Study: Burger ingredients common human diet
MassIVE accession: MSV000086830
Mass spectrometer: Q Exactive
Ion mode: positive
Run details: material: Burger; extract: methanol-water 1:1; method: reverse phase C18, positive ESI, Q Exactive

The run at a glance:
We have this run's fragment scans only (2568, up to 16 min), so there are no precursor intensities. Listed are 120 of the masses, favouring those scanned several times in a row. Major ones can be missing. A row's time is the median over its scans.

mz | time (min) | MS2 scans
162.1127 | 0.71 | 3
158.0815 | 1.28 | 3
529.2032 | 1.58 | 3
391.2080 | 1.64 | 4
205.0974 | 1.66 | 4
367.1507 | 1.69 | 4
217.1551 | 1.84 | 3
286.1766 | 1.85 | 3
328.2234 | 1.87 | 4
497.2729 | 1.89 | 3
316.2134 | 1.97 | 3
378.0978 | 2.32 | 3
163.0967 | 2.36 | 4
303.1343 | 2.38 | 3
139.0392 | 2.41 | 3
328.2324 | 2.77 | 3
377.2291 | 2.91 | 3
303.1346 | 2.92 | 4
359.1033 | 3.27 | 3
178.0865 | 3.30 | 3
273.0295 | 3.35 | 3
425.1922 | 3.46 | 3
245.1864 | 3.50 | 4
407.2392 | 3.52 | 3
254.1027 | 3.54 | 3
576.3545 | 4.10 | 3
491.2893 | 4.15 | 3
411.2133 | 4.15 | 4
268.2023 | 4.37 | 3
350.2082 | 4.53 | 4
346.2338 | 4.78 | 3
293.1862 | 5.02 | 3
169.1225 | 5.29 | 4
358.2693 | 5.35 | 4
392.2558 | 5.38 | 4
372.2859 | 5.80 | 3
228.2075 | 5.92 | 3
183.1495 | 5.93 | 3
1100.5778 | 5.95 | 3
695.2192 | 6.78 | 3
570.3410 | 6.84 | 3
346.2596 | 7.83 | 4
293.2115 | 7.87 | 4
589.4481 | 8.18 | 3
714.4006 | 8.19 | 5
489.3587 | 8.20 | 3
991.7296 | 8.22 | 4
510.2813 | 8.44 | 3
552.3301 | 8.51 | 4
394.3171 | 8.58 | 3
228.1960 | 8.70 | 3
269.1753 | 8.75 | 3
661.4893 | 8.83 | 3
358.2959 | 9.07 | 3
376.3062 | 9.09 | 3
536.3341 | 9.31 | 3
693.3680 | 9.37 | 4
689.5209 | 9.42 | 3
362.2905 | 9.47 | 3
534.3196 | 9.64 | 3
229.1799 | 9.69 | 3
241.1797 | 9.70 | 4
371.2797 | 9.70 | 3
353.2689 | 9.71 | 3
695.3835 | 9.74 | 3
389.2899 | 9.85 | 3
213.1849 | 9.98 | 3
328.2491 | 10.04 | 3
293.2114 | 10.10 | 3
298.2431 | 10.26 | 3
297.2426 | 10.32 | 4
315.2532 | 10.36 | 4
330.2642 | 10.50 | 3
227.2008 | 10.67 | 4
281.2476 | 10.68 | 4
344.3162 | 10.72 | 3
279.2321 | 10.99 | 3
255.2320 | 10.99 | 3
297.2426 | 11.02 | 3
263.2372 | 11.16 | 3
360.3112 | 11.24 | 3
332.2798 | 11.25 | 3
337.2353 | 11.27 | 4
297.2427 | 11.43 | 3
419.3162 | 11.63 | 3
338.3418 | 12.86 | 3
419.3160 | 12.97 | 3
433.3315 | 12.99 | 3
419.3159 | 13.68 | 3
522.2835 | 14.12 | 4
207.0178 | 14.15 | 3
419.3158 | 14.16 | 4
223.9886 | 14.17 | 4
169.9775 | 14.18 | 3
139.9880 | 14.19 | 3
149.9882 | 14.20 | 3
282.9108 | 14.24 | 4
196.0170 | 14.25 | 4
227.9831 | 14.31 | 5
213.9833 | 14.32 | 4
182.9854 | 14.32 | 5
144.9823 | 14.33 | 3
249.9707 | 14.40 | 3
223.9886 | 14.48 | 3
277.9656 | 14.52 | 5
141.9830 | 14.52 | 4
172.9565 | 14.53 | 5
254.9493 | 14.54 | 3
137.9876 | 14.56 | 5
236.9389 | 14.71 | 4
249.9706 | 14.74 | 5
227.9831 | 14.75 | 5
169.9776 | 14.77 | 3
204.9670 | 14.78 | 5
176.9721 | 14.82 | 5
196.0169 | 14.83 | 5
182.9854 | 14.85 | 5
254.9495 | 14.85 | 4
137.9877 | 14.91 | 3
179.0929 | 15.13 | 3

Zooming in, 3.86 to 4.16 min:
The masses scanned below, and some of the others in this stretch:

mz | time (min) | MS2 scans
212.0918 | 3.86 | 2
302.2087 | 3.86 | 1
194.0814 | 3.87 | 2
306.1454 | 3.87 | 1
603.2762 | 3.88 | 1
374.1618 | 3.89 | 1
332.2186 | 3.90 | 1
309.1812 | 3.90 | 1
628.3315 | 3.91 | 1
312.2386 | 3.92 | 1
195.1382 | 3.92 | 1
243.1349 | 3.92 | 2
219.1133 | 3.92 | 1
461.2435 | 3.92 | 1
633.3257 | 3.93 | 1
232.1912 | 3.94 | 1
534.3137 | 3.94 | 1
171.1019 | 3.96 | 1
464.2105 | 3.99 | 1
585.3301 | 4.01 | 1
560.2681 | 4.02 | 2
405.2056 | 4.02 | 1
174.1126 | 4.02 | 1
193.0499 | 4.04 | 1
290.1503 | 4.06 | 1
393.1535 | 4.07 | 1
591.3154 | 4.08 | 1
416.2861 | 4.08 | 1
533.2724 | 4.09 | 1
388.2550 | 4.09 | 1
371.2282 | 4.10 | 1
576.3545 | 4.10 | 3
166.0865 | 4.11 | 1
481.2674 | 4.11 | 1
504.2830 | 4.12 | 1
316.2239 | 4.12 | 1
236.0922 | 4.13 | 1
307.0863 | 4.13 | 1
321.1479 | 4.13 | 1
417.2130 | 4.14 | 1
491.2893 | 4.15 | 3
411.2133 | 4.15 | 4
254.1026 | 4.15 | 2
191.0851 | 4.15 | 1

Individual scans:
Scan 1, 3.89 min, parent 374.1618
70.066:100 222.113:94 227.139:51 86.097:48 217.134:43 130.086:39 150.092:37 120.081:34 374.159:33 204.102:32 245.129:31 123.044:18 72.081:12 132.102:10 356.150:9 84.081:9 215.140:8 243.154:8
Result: By mass alone: 150.092 C9H12NO+, 132.102 C6H14NO2+, 130.086 C6H12NO2+, 123.044 C7H7O2+, 120.081 C8H10N+, 86.097 C5H12N+, 84.081 C5H10N+, 72.081 C4H10N+, 70.066 C4H8N+. Often a marker: 120.081 (phenylalanine immonium), 86.097 (leucine or isoleucine immonium), 70.066 (proline immonium); isomers are possible.

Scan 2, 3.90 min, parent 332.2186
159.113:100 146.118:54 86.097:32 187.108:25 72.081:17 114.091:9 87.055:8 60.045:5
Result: Ion C15H30N3O5+, likely [M+H]+ of C15H29N3O5; structure open. (p = 0.99).
Peaks:
60.045 = C2H6NO+
72.081 = C4H10N+
86.097 = C5H12N+
87.055 = C3H7N2O+
114.091 = C6H12NO+
146.118 = C7H16NO2+ (C8H14N2O3 lost)
159.113 = C7H15N2O2+ (C8H15NO3 lost)
187.108 = C8H15N2O3+ (C7H15NO2 lost)

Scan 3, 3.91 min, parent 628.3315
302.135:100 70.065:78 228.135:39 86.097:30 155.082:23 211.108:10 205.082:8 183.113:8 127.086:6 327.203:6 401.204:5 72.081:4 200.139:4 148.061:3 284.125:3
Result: Ion C27H46N7O10+, likely [M+H]+ of C27H45N7O10; structure open. (p = 1.00). Likely class: Carboxylic acids and derivatives.
Peaks:
70.065 = C4H8N+
86.097 = C5H12N+
127.086 = C6H11N2O+
155.082 = C7H11N2O2+
183.113 = C9H15N2O2+
205.082 = C7H13N2O5+
211.108 = C10H15N2O3+
228.135 = C10H18N3O3+
302.135 = C12H20N3O6+
327.203 = C15H27N4O4+
401.204 = C17H29N4O7+

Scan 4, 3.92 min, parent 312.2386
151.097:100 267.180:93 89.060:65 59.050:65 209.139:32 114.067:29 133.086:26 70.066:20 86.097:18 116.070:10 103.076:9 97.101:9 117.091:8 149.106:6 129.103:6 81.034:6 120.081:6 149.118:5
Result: Tentative composition C14H34NO6+. The call may need more than this one scan. (p = 0.72).
Peaks:
59.050 = C3H7O+
81.034 = C5H5O+
89.060 = C4H9O2+
97.101 = C7H13+
103.076 = C5H11O2+
117.091 = C6H13O2+
133.086 = C6H13O3+
149.118 = C7H17O3+ (C7H17NO3 lost)
151.097 = C6H15O4+ (C8H19NO2 lost)
209.139 = C9H21O5+ (C5H13NO lost)
267.180 = C12H27O6+ (C2H7N lost)

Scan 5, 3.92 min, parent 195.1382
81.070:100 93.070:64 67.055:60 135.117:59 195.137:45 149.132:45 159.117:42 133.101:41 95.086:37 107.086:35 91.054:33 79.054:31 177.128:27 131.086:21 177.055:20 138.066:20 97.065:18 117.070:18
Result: Composition C12H19O2+; not identified further. Possibly formed in the source. (p = 1.00).
Peaks:
67.055 = C5H7+ (C7H12O2 lost)
79.054 = C6H7+ (C6H12O2 lost)
81.070 = C6H9+ (C6H10O2 lost)
91.054 = C7H7+ (C5H12O2 lost)
93.070 = C7H9+ (C5H10O2 lost)
95.086 = C7H11+ (C5H8O2 lost)
97.065 = C6H9O+ (C6H10O lost)
107.086 = C8H11+ (C4H8O2 lost)
117.070 = C9H9+
131.086 = C10H11+
133.101 = C10H13+ (C2H6O2 lost)
135.117 = C10H15+ (C2H4O2 lost)
149.132 = C11H17+ (CH2O2 lost)
159.117 = C12H15+ (2 H2O lost)
177.128 = C12H17O+ (H2O lost)
195.137 = precursor

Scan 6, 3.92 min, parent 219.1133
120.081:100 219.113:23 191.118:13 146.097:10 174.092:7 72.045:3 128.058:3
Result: Composition C12H15N2O2+; not identified further. (p = 1.00). Likely class: Carboxylic acids and derivatives.
Peaks:
120.081 = C8H10N+ (C4H5NO2 lost)
146.097 = C10H12N+ (C2H3NO2 lost)
174.092 = C11H12NO+ (CH3NO lost)
191.118 = C11H15N2O+ (CO lost)
219.113 = precursor

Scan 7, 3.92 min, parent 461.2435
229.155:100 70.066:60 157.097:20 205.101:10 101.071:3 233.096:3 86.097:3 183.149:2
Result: Composition C20H37N4O6S+; not identified further. (p = 1.00). Likely class: Carboxylic acids and derivatives.
Peaks:
70.066 = C4H8N+
157.097 = C7H13N2O2+
229.155 = C11H21N2O3+

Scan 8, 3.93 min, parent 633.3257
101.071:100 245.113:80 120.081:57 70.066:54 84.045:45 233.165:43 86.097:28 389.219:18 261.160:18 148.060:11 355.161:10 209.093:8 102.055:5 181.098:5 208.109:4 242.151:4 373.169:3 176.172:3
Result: Ion C30H45N6O9+, likely [M+H]+ of C30H44N6O9; structure open. (p = 1.00). Likely class: Polypeptides.
Candidates for C30H44N6O9 [M+H]+, with the chance of each:
CC(C)CC(NC(=O)C(N)Cc1ccccc1)C(=O)NC(CCC(N)=O)C(=O)N1CCCC1C(=O)NC(CCC(=O)O)C(=O)O (in silico) 19%
not listed 81%
Peaks:
70.066 = C4H8N+
84.045 = C4H6NO+
86.097 = C5H12N+
101.071 = C4H9N2O+
102.055 = C4H8NO2+
120.081 = C8H10N+
148.060 = C5H10NO4+
181.098 = C9H13N2O2+
208.109 = C10H14N3O2+
209.093 = C10H13N2O3+
233.165 = C14H21N2O+
245.113 = C10H17N2O5+
261.160 = C15H21N2O2+
355.161 = C15H23N4O6+

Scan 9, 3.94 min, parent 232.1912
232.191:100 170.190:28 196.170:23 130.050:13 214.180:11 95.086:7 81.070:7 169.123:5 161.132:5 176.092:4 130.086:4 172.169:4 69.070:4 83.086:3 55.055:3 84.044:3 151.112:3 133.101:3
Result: Ion C12H26NO3+, likely [M+H]+ of C12H25NO3; structure open. (p = 0.94).
Peaks:
55.055 = C4H7+ (C8H19NO3 lost)
69.070 = C5H9+ (C7H17NO3 lost)
81.070 = C6H9+
83.086 = C6H11+ (C6H15NO3 lost)
84.044 = C4H6NO+
95.086 = C7H11+
130.086 = C6H12NO2+ (C6H14O lost)
133.101 = C10H13+
151.112 = C10H15O+
161.132 = C12H17+
169.123 = C10H17O2+
170.190 = C11H24N+ (CH2O3 lost)
172.169 = C10H22NO+ (C2H4O2 lost)
196.170 = C12H22NO+ (2 H2O lost)
214.180 = C12H24NO2+ (H2O lost)
232.191 = precursor

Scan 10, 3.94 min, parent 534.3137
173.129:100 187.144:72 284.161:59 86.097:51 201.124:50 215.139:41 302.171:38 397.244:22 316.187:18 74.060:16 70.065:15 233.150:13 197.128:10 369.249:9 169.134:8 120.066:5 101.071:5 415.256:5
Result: Ion C23H44N5O9+, likely [M+H]+ of C23H43N5O9; structure open. (p = 0.92).
Peaks:
70.065 = C4H8N+
74.060 = C3H8NO+
86.097 = C5H12N+
101.071 = C4H9N2O+
120.066 = C4H10NO3+
169.134 = C9H17N2O+
173.129 = C8H17N2O2+
187.144 = C9H19N2O2+
197.128 = C10H17N2O2+
201.124 = C9H17N2O3+
215.139 = C10H19N2O3+
233.150 = C10H21N2O4+
284.161 = C13H22N3O4+
302.171 = C13H24N3O5+
316.187 = C14H26N3O5+
415.256 = C19H35N4O6+ (C4H9NO3 lost)

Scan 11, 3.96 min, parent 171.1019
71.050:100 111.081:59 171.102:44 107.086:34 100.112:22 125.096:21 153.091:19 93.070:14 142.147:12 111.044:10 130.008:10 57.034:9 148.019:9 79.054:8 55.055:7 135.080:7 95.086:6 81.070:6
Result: Ion C9H15O3+, likely [M+H]+ of C9H14O3; structure open. (p = 0.81).
Peaks:
55.055 = C4H7+ (C5H8O3 lost)
57.034 = C3H5O+ (C6H10O2 lost)
71.050 = C4H7O+ (C5H8O2 lost)
79.054 = C6H7+ (C3H8O3 lost)
81.070 = C6H9+ (C3H6O3 lost)
93.070 = C7H9+ (C2H6O3 lost)
95.086 = C7H11+ (C2H4O3 lost)
107.086 = C8H11+ (CH2O2 + H2O lost)
111.044 = C6H7O2+ (C3H8O lost)
111.081 = C7H11O+ (C2H4O2 lost)
125.096 = C8H13O+ (CH2O2 lost)
135.080 = C9H11O+ (2 H2O lost)
153.091 = C9H13O2+ (H2O lost)
171.102 = precursor

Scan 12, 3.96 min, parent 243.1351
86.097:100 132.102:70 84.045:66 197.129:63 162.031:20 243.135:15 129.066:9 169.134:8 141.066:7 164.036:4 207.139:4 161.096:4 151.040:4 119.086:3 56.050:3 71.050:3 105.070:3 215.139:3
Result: Level 3: related to the [M+H]+ ion of Pyroglutamylvaline, CC(C)C(NC(=O)C1CCC(=O)N1)C(=O)O, with +CH2 (+14.0157 Da). Ion C11H19N2O4+, neutral C11H18N2O4. The link is tentative.
Peaks:
56.050 = C3H6N+ (C8H13NO4 lost)
84.045 = C4H6NO+ (C7H13NO3 lost)
86.097 = C5H12N+ (C6H7NO4 lost)
119.086 = C9H11+ (C2H8N2O4 lost)
129.066 = C5H9N2O2+ (C6H10O2 lost)
132.102 = C6H14NO2+ (C5H5NO2 lost)
169.134 = C9H17N2O+ (C2H2O3 lost)
197.129 = C10H17N2O2+ (CH2O2 lost)
243.135 = precursor

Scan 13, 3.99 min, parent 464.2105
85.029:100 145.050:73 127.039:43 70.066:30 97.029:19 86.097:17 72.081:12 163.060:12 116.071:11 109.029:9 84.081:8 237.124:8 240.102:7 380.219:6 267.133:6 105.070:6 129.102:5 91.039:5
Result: Composition C20H34NO11+; not identified further. (p = 1.00). Likely class: Organooxygen compounds.
Peaks:
85.029 = C4H5O2+
91.039 = C3H7O3+
97.029 = C5H5O2+
105.070 = C8H9+
109.029 = C6H5O2+
127.039 = C6H7O3+
145.050 = C6H9O4+
163.060 = C6H11O5+
240.102 = C15H14NO2+

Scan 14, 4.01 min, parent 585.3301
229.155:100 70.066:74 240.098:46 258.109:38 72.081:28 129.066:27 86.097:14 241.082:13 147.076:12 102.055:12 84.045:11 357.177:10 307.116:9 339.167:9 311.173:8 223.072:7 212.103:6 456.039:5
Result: By mass alone: 147.076 C5H11N2O3+, 129.066 C5H9N2O2+, 102.055 C4H8NO2+, 86.097 C5H12N+, 84.045 C4H6NO+, 72.081 C4H10N+, 70.066 C4H8N+. Often a marker: 70.066 (proline immonium); isomers are possible.

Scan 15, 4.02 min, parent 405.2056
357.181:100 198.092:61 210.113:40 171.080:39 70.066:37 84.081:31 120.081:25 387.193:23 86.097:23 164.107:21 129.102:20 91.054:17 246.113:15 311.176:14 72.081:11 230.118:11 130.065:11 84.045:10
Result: By mass alone: 164.107 C10H14NO+, 130.065 C9H8N+, 129.102 C6H13N2O+, 120.081 C8H10N+, 91.054 C7H7+, 86.097 C5H12N+, 84.081 C5H10N+, 84.045 C4H6NO+, 72.081 C4H10N+, 70.066 C4H8N+. Often a marker: 120.081 (phenylalanine immonium), 91.054 (benzyl or tropylium), 86.097 (leucine or isoleucine immonium); isomers are possible.

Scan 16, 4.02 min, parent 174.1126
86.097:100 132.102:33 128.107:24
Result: [M+H]+ of C8H15NO3; a weak lead is N-acetyl-l-leucine, CC(=O)NC(CC(C)C)C(=O)O or something close to it. (p = 0.63). Likely class: Carboxylic acids and derivatives.
Peaks:
86.097 = C5H12N+ (C3H4O3 lost)
128.107 = C7H14NO+ (CH2O2 lost)
132.102 = C6H14NO2+ (C2H2O lost)

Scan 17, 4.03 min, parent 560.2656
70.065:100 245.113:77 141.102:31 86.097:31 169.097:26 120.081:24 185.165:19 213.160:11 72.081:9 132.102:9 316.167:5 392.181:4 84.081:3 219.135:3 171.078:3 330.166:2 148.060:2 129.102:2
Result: By mass alone: 169.097 C8H13N2O2+, 141.102 C7H13N2O+, 132.102 C6H14NO2+, 120.081 C8H10N+, 86.097 C5H12N+, 72.081 C4H10N+, 70.065 C4H8N+. Often a marker: 120.081 (phenylalanine immonium), 86.097 (leucine or isoleucine immonium), 70.065 (proline immonium); isomers are possible.

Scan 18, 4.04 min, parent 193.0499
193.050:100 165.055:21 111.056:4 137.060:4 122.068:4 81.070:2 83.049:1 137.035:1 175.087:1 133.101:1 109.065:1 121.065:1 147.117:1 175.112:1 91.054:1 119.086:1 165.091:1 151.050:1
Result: Composition C10H9O4+; not identified further. (p = 0.99).
Peaks:
109.065 = C7H9O+ (C3O3 lost)
121.065 = C8H9O+ (C2O3 lost)
137.060 = C8H9O2+ (C2O2 lost)
165.055 = C9H9O3+ (CO lost)
193.050 = precursor

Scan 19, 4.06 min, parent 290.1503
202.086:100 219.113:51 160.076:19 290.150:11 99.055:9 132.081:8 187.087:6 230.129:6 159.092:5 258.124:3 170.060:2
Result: Likely COC(=O)C(Cc1c[nH]c2ccccc12)NC(=O)C(C)N or a close isomer (C15H19N3O3, [M+H]+). (p = 0.76). Likely class: Carboxylic acids and derivatives.
Peaks:
99.055 = C4H7N2O+ (C11H13NO2 lost)
132.081 = C9H10N+ (C6H10N2O3 lost)
159.092 = C10H11N2+ (C5H9NO3 lost)
160.076 = C10H10NO+ (C5H10N2O2 lost)
187.087 = C11H11N2O+ (C4H9NO2 lost)
202.086 = C12H12NO2+ (C3H8N2O lost)
219.113 = C12H15N2O2+ (C3H5NO lost)
230.129 = C13H16N3O+ (C2H4O2 lost)
290.150 = precursor

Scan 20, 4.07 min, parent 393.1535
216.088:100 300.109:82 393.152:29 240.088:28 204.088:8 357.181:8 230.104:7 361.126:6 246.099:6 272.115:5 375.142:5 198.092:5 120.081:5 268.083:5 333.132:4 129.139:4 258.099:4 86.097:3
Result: Tentatively COC(=O)NC(C(=O)OC)C(O)Cc1c(C)nc2n(C)c3nc[nH]c3c(=O)n12 (C16H20N6O6, [M+H]+). A better scan would help confirm this. (p = 0.52).
Candidates for C16H20N6O6 [M+H]+, with the chance of each:
COC(=O)NC(C(=O)OC)C(O)Cc1c(C)nc2n(C)c3nc[nH]c3c(=O)n12 52%
not listed 48%
Peaks:
120.081 = C8H10N+
198.092 = C13H12NO+ (C3H9N5O5 lost)
204.088 = C9H10N5O+ (C7H11NO5 lost)
216.088 = C10H10N5O+ (C6H11NO5 lost)
230.104 = C11H12N5O+ (C5H9NO5 lost)
240.088 = C12H10N5O+ (C4H11NO5 lost)
246.099 = C11H12N5O2+ (C5H9NO4 lost)
272.115 = C13H14N5O2+ (C3H7NO4 lost)
300.109 = C14H14N5O3+ (C2H7NO3 lost)
361.126 = C15H17N6O5+ (CH4O lost)
375.142 = C16H19N6O5+ (H2O lost)
393.152 = precursor

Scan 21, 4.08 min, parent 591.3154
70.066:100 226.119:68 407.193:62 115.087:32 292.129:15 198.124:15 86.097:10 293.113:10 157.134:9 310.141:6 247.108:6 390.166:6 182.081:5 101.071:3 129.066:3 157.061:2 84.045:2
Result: Ion C28H43N6O8+, likely [M+H]+ of C28H42N6O8; structure open. (p = 1.00). Likely class: Polypeptides.
Candidates for C28H42N6O8 [M+H]+, with the chance of each:
CCC(C)C(NC(=O)C(C)N)C(=O)N1CCCC1C(=O)NC(CCC(N)=O)C(=O)NC(Cc1ccc(O)cc1)C(=O)O (in silico) 9%
CC(C)CC(NC(=O)C(C)N)C(=O)N1CCCC1C(=O)NC(CCC(N)=O)C(=O)NC(Cc1ccc(O)cc1)C(=O)O (in silico) 3%
not listed 88%
Peaks:
70.066 = C4H8N+
86.097 = C5H12N+
115.087 = C5H11N2O+
157.134 = C8H17N2O+
182.081 = C9H12NO3+
198.124 = C9H16N3O2+
226.119 = C10H16N3O3+
247.108 = C13H15N2O3+
292.129 = C14H18N3O4+
293.113 = C14H17N2O5+
310.141 = C14H20N3O5+
390.166 = C19H24N3O6+
407.193 = C19H27N4O6+ (C9H16N2O2 lost)

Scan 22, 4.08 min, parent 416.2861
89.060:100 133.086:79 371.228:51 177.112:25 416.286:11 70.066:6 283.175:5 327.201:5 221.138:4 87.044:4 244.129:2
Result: Ion C18H42NO9+, likely [M+NH4]+ of C18H38O9; structure open. (p = 0.84). Likely class: Organooxygen compounds.
Candidates for C18H38O9 [M+NH4]+, with the chance of each:
3,6,9,12,15,18,21,24-octaoxahexacosan-1-ol, CCOCCOCCOCCOCCOCCOCCOCCOCCO 41%
not listed 59%
Peaks:
89.060 = C4H9O2+
133.086 = C6H13O3+
177.112 = C8H17O4+
283.175 = C12H27O7+ (C6H15NO2 lost)
327.201 = C14H31O8+ (C4H11NO lost)
371.228 = C16H35O9+ (C2H7N lost)
416.286 = precursor

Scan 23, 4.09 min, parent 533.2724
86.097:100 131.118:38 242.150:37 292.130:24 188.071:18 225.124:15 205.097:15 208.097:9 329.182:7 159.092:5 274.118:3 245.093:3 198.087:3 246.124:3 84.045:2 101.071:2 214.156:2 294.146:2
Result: Ion C25H37N6O7+, likely [M+H]+ of C25H36N6O7; structure open. (p = 0.99). Likely class: Polypeptides.
Candidates for C25H36N6O7 [M+H]+, with the chance of each:
CC(C)CC(N)C(=O)NC(CCC(N)=O)C(=O)NC(CO)C(=O)NC(Cc1c[nH]c2ccccc12)C(=O)O (in silico) 13%
not listed 87%
Peaks:
86.097 = C5H12N+
131.118 = C6H15N2O+
159.092 = C10H11N2+
188.071 = C11H10NO2+
205.097 = C11H13N2O2+
208.097 = C11H14NO3+
225.124 = C11H17N2O3+
242.150 = C11H20N3O3+
292.130 = C14H18N3O4+
329.182 = C14H25N4O5+

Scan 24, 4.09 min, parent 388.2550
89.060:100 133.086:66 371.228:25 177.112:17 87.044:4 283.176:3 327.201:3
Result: Best structure, with high confidence: Octaethylene glycol, OCCOCCOCCOCCOCCOCCOCCOCCO (C16H34O9, [M+NH4]+). (p = 0.91). Likely class: Organooxygen compounds.
Candidates for C16H34O9 [M+NH4]+, with the chance of each:
Octaethylene glycol, OCCOCCOCCOCCOCCOCCOCCOCCO 91%
not listed 9%
Peaks:
87.044 = C4H7O2+
89.060 = C4H9O2+ (piece *CCOCCO)
133.086 = C6H13O3+ (piece *CCOCCOCCO)
177.112 = C8H17O4+ (piece *CCOCCOCCOCCO)
371.228 = C16H35O9+ (NH3 lost)

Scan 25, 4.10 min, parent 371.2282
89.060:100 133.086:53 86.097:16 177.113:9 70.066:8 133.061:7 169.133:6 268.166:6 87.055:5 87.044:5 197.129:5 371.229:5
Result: Elutes with scan 24, and the two masses fit one molecule, C16H34O9, as [M+NH4]+ there and [M+H]+ here. Going by this scan only: By mass alone: 169.133 C9H17N2O+, 133.086 C6H13O3+, 89.060 C4H9O2+, 87.055 C3H7N2O+, 87.044 C4H7O2+, 86.097 C5H12N+, 70.066 C4H8N+. Often a marker: 133.086 (polyethylene glycol unit), 89.060 (polyethylene glycol unit), 86.097 (leucine or isoleucine immonium); isomers are possible.

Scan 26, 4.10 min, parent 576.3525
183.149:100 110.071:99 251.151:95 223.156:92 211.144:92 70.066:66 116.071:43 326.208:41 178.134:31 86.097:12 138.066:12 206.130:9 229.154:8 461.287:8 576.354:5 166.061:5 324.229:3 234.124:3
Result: Ion C28H46N7O6+, likely [M+H]+ of C28H45N7O6; structure open. (p = 1.00). Likely class: Polypeptides.
Peaks:
70.066 = C4H8N+
86.097 = C5H12N+
110.071 = C5H8N3+
116.071 = C5H10NO2+
138.066 = C6H8N3O+
166.061 = C7H8N3O2+
178.134 = C10H16N3+
183.149 = C10H19N2O+
206.130 = C11H16N3O+
211.144 = C11H19N2O2+
223.156 = C11H19N4O+
229.154 = C11H21N2O3+
251.151 = C12H19N4O2+
461.287 = C23H37N6O4+ (C5H9NO2 lost)
576.354 = precursor

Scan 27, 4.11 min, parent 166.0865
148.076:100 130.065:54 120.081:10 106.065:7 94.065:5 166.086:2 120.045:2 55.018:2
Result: Ion C9H12NO2+, likely [M+H]+ of C9H11NO2; structure open. (p = 0.98).
Candidates for C9H11NO2 [M+H]+, with the chance of each:
2-(Ethylamino)benzoic acid, CCNc1ccccc1C(=O)O 37%
2-(Dimethylamino)benzoic acid, CN(C)c1ccccc1C(=O)O 6%
not listed 57%
Peaks:
94.065 = C6H8N+ (C3H4O2 lost)
106.065 = C7H8N+ (C2H4O2 lost)
120.081 = C8H10N+ (CH2O2 lost)
130.065 = C9H8N+ (2 H2O lost)
148.076 = C9H10NO+ (H2O lost)
166.086 = precursor

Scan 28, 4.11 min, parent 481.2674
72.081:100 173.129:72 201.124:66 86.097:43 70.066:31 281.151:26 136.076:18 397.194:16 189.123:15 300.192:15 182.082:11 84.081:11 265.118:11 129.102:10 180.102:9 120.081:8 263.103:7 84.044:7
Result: Ion C23H37N4O7+, likely [M+H]+ of C23H36N4O7; structure open. (p = 0.93). Likely class: Polypeptides.
Candidates for C23H36N4O7 [M+H]+, with the chance of each:
CC(C)CC(NC(=O)C(N)CO)C(=O)NC(C(=O)NC(Cc1ccc(O)cc1)C(=O)O)C(C)C (in silico) 15%
CCC(C)C(NC(=O)C(N)CO)C(=O)NC(C(=O)NC(Cc1ccc(O)cc1)C(=O)O)C(C)C (in silico) 4%
not listed 81%
Peaks:
70.066 = C4H8N+
72.081 = C4H10N+
84.044 = C4H6NO+
84.081 = C5H10N+
86.097 = C5H12N+
120.081 = C8H10N+
129.102 = C6H13N2O+
136.076 = C8H10NO+
173.129 = C8H17N2O2+
180.102 = C10H14NO2+
182.082 = C9H12NO3+
189.123 = C8H17N2O3+
201.124 = C9H17N2O3+
263.103 = C13H15N2O4+
265.118 = C13H17N2O4+
281.151 = C14H21N2O4+
300.192 = C14H26N3O4+ (C9H11NO3 lost)

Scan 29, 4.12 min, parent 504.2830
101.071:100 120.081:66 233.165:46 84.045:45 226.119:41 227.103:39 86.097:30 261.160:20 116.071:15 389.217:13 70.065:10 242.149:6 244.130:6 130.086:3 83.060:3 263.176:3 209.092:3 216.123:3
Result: Ion C25H38N5O6+, likely [M+H]+ of C25H37N5O6; structure open. (p = 1.00). Likely class: Carboxylic acids and derivatives.
Candidates for C25H37N5O6 [M+H]+, with the chance of each:
CC(C)CC(NC(=O)C(N)Cc1ccccc1)C(=O)NC(CCC(N)=O)C(=O)N1CCCC1C(=O)O (in silico) 19%
not listed 81%
Peaks:
70.065 = C4H8N+
84.045 = C4H6NO+
86.097 = C5H12N+
101.071 = C4H9N2O+
116.071 = C5H10NO2+
120.081 = C8H10N+
226.119 = C10H16N3O3+
227.103 = C10H15N2O4+
233.165 = C14H21N2O+
244.130 = C10H18N3O4+
261.160 = C15H21N2O2+
389.217 = C20H29N4O4+ (C5H9NO2 lost)

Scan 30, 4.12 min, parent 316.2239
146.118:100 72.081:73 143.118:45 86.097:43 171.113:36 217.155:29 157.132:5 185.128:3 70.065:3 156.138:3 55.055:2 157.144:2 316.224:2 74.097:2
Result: Ion C15H30N3O4+, likely [M+H]+ of C15H29N3O4; structure open. (p = 0.94).
Peaks:
72.081 = C4H10N+
86.097 = C5H12N+
143.118 = C7H15N2O+ (C8H15NO3 lost)
146.118 = C7H16NO2+ (C8H14N2O2 lost)
171.113 = C8H15N2O2+ (C7H15NO2 lost)
217.155 = C10H21N2O3+ (C5H9NO lost)
316.224 = precursor

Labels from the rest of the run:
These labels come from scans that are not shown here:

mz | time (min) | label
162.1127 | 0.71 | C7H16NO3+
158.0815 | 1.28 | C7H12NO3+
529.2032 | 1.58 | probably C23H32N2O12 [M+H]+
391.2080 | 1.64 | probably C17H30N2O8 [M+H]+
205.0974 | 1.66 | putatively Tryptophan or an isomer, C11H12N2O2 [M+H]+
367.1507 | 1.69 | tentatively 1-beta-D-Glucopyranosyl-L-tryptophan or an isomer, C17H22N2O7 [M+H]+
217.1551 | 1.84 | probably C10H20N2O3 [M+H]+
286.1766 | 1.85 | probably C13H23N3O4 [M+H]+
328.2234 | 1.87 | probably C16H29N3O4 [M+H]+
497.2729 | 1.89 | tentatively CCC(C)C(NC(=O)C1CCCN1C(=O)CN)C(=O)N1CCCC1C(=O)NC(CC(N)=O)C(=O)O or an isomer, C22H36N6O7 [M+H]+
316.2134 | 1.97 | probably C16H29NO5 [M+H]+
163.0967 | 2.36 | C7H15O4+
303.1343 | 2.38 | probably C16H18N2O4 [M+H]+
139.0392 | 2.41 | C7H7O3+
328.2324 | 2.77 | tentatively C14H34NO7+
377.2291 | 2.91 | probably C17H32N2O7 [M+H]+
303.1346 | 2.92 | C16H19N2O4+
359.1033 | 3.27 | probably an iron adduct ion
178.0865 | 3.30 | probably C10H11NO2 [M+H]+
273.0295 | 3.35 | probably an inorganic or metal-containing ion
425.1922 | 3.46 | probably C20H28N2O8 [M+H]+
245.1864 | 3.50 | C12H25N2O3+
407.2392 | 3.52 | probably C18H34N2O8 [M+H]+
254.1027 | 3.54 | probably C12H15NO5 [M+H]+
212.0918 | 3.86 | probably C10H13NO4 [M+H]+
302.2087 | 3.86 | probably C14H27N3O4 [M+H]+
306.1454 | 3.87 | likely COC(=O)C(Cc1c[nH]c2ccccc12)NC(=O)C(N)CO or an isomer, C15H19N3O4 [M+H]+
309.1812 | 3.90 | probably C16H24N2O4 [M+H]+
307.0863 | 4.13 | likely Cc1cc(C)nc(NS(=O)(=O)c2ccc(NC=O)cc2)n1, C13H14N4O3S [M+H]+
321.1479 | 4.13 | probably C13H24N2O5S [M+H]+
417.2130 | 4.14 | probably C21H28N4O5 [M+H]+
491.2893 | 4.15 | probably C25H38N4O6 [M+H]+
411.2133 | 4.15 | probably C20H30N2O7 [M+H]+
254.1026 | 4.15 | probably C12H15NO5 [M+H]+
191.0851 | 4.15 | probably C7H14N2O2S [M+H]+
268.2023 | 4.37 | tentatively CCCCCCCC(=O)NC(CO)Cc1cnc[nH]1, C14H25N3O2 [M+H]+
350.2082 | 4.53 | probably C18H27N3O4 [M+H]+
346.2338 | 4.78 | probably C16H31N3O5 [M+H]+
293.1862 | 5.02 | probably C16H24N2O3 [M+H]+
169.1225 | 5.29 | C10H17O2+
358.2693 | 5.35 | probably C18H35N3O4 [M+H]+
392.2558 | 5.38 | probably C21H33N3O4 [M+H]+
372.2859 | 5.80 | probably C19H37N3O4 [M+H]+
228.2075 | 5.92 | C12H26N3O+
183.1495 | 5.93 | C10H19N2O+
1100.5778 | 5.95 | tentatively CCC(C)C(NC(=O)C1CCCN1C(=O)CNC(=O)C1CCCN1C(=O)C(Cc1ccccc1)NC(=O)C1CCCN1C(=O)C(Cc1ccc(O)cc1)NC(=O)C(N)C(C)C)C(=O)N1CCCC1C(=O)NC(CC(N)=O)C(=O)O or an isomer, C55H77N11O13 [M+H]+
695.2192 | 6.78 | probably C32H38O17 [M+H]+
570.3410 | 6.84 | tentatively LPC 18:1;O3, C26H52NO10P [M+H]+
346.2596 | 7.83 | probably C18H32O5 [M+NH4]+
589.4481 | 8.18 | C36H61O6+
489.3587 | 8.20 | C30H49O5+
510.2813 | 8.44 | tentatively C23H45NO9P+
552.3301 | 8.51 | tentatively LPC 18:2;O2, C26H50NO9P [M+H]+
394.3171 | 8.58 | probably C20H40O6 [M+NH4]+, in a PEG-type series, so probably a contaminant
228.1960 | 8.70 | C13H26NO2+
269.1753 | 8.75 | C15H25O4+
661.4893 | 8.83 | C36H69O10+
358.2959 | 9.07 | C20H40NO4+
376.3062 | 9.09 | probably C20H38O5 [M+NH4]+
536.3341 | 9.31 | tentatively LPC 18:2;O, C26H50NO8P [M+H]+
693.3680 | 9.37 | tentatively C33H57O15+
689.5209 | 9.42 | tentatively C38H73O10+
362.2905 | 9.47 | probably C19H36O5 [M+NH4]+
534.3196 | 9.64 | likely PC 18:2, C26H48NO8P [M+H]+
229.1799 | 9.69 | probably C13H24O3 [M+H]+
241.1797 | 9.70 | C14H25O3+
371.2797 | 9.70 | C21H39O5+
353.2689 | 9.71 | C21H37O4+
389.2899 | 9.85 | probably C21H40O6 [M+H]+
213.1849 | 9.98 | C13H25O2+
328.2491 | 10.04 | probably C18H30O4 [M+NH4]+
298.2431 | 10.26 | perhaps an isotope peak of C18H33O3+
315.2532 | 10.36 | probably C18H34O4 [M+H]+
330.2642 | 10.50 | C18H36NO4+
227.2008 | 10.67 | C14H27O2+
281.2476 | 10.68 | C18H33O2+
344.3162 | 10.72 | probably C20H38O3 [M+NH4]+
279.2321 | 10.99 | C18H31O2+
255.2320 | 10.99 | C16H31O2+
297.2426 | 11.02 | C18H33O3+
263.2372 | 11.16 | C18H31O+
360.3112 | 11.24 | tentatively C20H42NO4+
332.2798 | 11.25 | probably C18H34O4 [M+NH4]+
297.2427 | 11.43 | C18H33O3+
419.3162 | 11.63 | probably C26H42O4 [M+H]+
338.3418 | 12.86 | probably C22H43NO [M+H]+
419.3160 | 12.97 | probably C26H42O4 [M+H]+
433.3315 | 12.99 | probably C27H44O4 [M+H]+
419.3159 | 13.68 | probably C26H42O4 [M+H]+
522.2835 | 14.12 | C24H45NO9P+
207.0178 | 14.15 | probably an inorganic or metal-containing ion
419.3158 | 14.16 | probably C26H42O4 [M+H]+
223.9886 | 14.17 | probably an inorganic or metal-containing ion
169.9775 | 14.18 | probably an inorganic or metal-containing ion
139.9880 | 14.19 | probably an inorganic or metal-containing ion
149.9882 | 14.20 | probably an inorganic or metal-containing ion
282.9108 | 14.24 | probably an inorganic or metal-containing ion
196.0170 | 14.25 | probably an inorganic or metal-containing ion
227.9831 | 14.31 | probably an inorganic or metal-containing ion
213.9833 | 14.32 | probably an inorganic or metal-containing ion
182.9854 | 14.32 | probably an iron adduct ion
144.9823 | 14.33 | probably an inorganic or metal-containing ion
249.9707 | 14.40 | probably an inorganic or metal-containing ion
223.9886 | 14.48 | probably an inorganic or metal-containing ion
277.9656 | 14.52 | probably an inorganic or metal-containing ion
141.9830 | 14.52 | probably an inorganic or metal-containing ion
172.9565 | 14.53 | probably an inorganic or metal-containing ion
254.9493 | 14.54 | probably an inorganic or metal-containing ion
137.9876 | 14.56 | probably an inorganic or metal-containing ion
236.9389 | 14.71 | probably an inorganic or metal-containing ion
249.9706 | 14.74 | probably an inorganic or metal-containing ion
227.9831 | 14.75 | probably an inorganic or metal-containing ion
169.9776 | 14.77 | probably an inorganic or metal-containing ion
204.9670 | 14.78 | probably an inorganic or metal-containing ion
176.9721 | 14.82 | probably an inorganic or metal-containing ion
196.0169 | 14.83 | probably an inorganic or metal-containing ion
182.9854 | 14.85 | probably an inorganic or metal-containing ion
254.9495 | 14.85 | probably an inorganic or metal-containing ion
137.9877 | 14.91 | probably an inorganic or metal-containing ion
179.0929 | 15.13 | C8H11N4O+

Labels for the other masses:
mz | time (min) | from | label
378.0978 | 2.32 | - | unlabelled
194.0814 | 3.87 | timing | probably [M+H-H2O]+ of the molecule that gives 212.0918 (C10H13NO4)
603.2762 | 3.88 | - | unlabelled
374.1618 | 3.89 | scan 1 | unlabelled
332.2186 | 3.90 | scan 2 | probably C15H29N3O5 [M+H]+
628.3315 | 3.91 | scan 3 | probably C27H45N7O10 [M+H]+
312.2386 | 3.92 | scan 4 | tentatively C14H34NO6+
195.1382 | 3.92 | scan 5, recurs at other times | C12H19O2+ (perhaps background, or a peak's tail)
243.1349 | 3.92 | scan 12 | probably C11H18N2O4 [M+H]+
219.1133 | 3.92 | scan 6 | C12H15N2O2+
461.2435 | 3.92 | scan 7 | C20H37N4O6S+
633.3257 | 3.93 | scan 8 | probably C30H44N6O9 [M+H]+
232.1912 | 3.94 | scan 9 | probably C12H25NO3 [M+H]+
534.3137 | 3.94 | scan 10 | probably C23H43N5O9 [M+H]+
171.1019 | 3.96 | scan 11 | probably C9H14O3 [M+H]+
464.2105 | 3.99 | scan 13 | C20H34NO11+
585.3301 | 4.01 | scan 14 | unlabelled
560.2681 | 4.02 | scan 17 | unlabelled
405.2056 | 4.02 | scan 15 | unlabelled
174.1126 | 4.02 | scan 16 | tentatively N-acetyl-l-leucine or an isomer, C8H15NO3 [M+H]+
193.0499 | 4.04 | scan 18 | C10H9O4+
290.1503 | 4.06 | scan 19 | likely COC(=O)C(Cc1c[nH]c2ccccc12)NC(=O)C(C)N or an isomer, C15H19N3O3 [M+H]+
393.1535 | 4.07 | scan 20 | tentatively COC(=O)NC(C(=O)OC)C(O)Cc1c(C)nc2n(C)c3nc[nH]c3c(=O)n12, C16H20N6O6 [M+H]+
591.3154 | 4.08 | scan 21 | probably C28H42N6O8 [M+H]+
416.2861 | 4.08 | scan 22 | probably C18H38O9 [M+NH4]+, in a PEG-type series, so probably a contaminant
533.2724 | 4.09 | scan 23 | probably C25H36N6O7 [M+H]+
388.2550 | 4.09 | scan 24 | Octaethylene glycol, C16H34O9 [M+NH4]+, usually a lab contaminant
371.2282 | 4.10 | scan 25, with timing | probably [M+H]+ of the molecule that gives 388.2550 (Octaethylene glycol), usually a lab contaminant
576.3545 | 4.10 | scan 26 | probably C28H45N7O6 [M+H]+
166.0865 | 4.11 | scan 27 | probably C9H11NO2 [M+H]+
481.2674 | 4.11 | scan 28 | probably C23H36N4O7 [M+H]+
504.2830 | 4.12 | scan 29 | probably C25H37N5O6 [M+H]+
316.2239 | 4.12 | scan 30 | probably C15H29N3O4 [M+H]+
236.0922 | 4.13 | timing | probably [M+H-H2O]+ of the molecule that gives 254.1026 (C12H15NO5)
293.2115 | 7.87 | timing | probably [M+H-2H2O]+ of the molecule that gives 346.2596 (C18H32O5)
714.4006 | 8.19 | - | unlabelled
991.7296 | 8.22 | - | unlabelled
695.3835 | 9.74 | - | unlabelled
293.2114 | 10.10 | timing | probably [M+H-H2O]+ of the molecule that gives 328.2491 (C18H30O4)
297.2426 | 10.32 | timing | probably [M+H-H2O]+ of the molecule that gives 315.2532 (C18H34O4)
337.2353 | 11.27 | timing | probably [M+Na]+ of the molecule that gives 332.2798 (C18H34O4)

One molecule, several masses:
- At 3.86 min, 2 masses probably come from one molecule, C10H13NO4: 212.0918 [M+H]+ and 194.0814 [M+H-H2O]+.
- At 4.09 min, 2 masses probably come from one molecule, Octaethylene glycol (C16H34O9), usually a lab contaminant: 388.2550 [M+NH4]+ and 371.2282 [M+H]+.
- At 4.15 min, 2 masses probably come from one molecule, C12H15NO5: 254.1026 [M+H]+ and 236.0922 [M+H-H2O]+.
- At 7.83 min, 2 masses probably come from one molecule, C18H32O5: 346.2596 [M+NH4]+ and 293.2115 [M+H-2H2O]+.
- At 10.04 min, 2 masses probably come from one molecule, C18H30O4: 328.2491 [M+NH4]+ and 293.2114 [M+H-H2O]+.
- At 10.36 min, 2 masses probably come from one molecule, C18H34O4: 315.2532 [M+H]+ and 297.2426 [M+H-H2O]+.
- At 11.25 min, 2 masses probably come from one molecule, C18H34O4: 332.2798 [M+NH4]+ and 337.2353 [M+Na]+.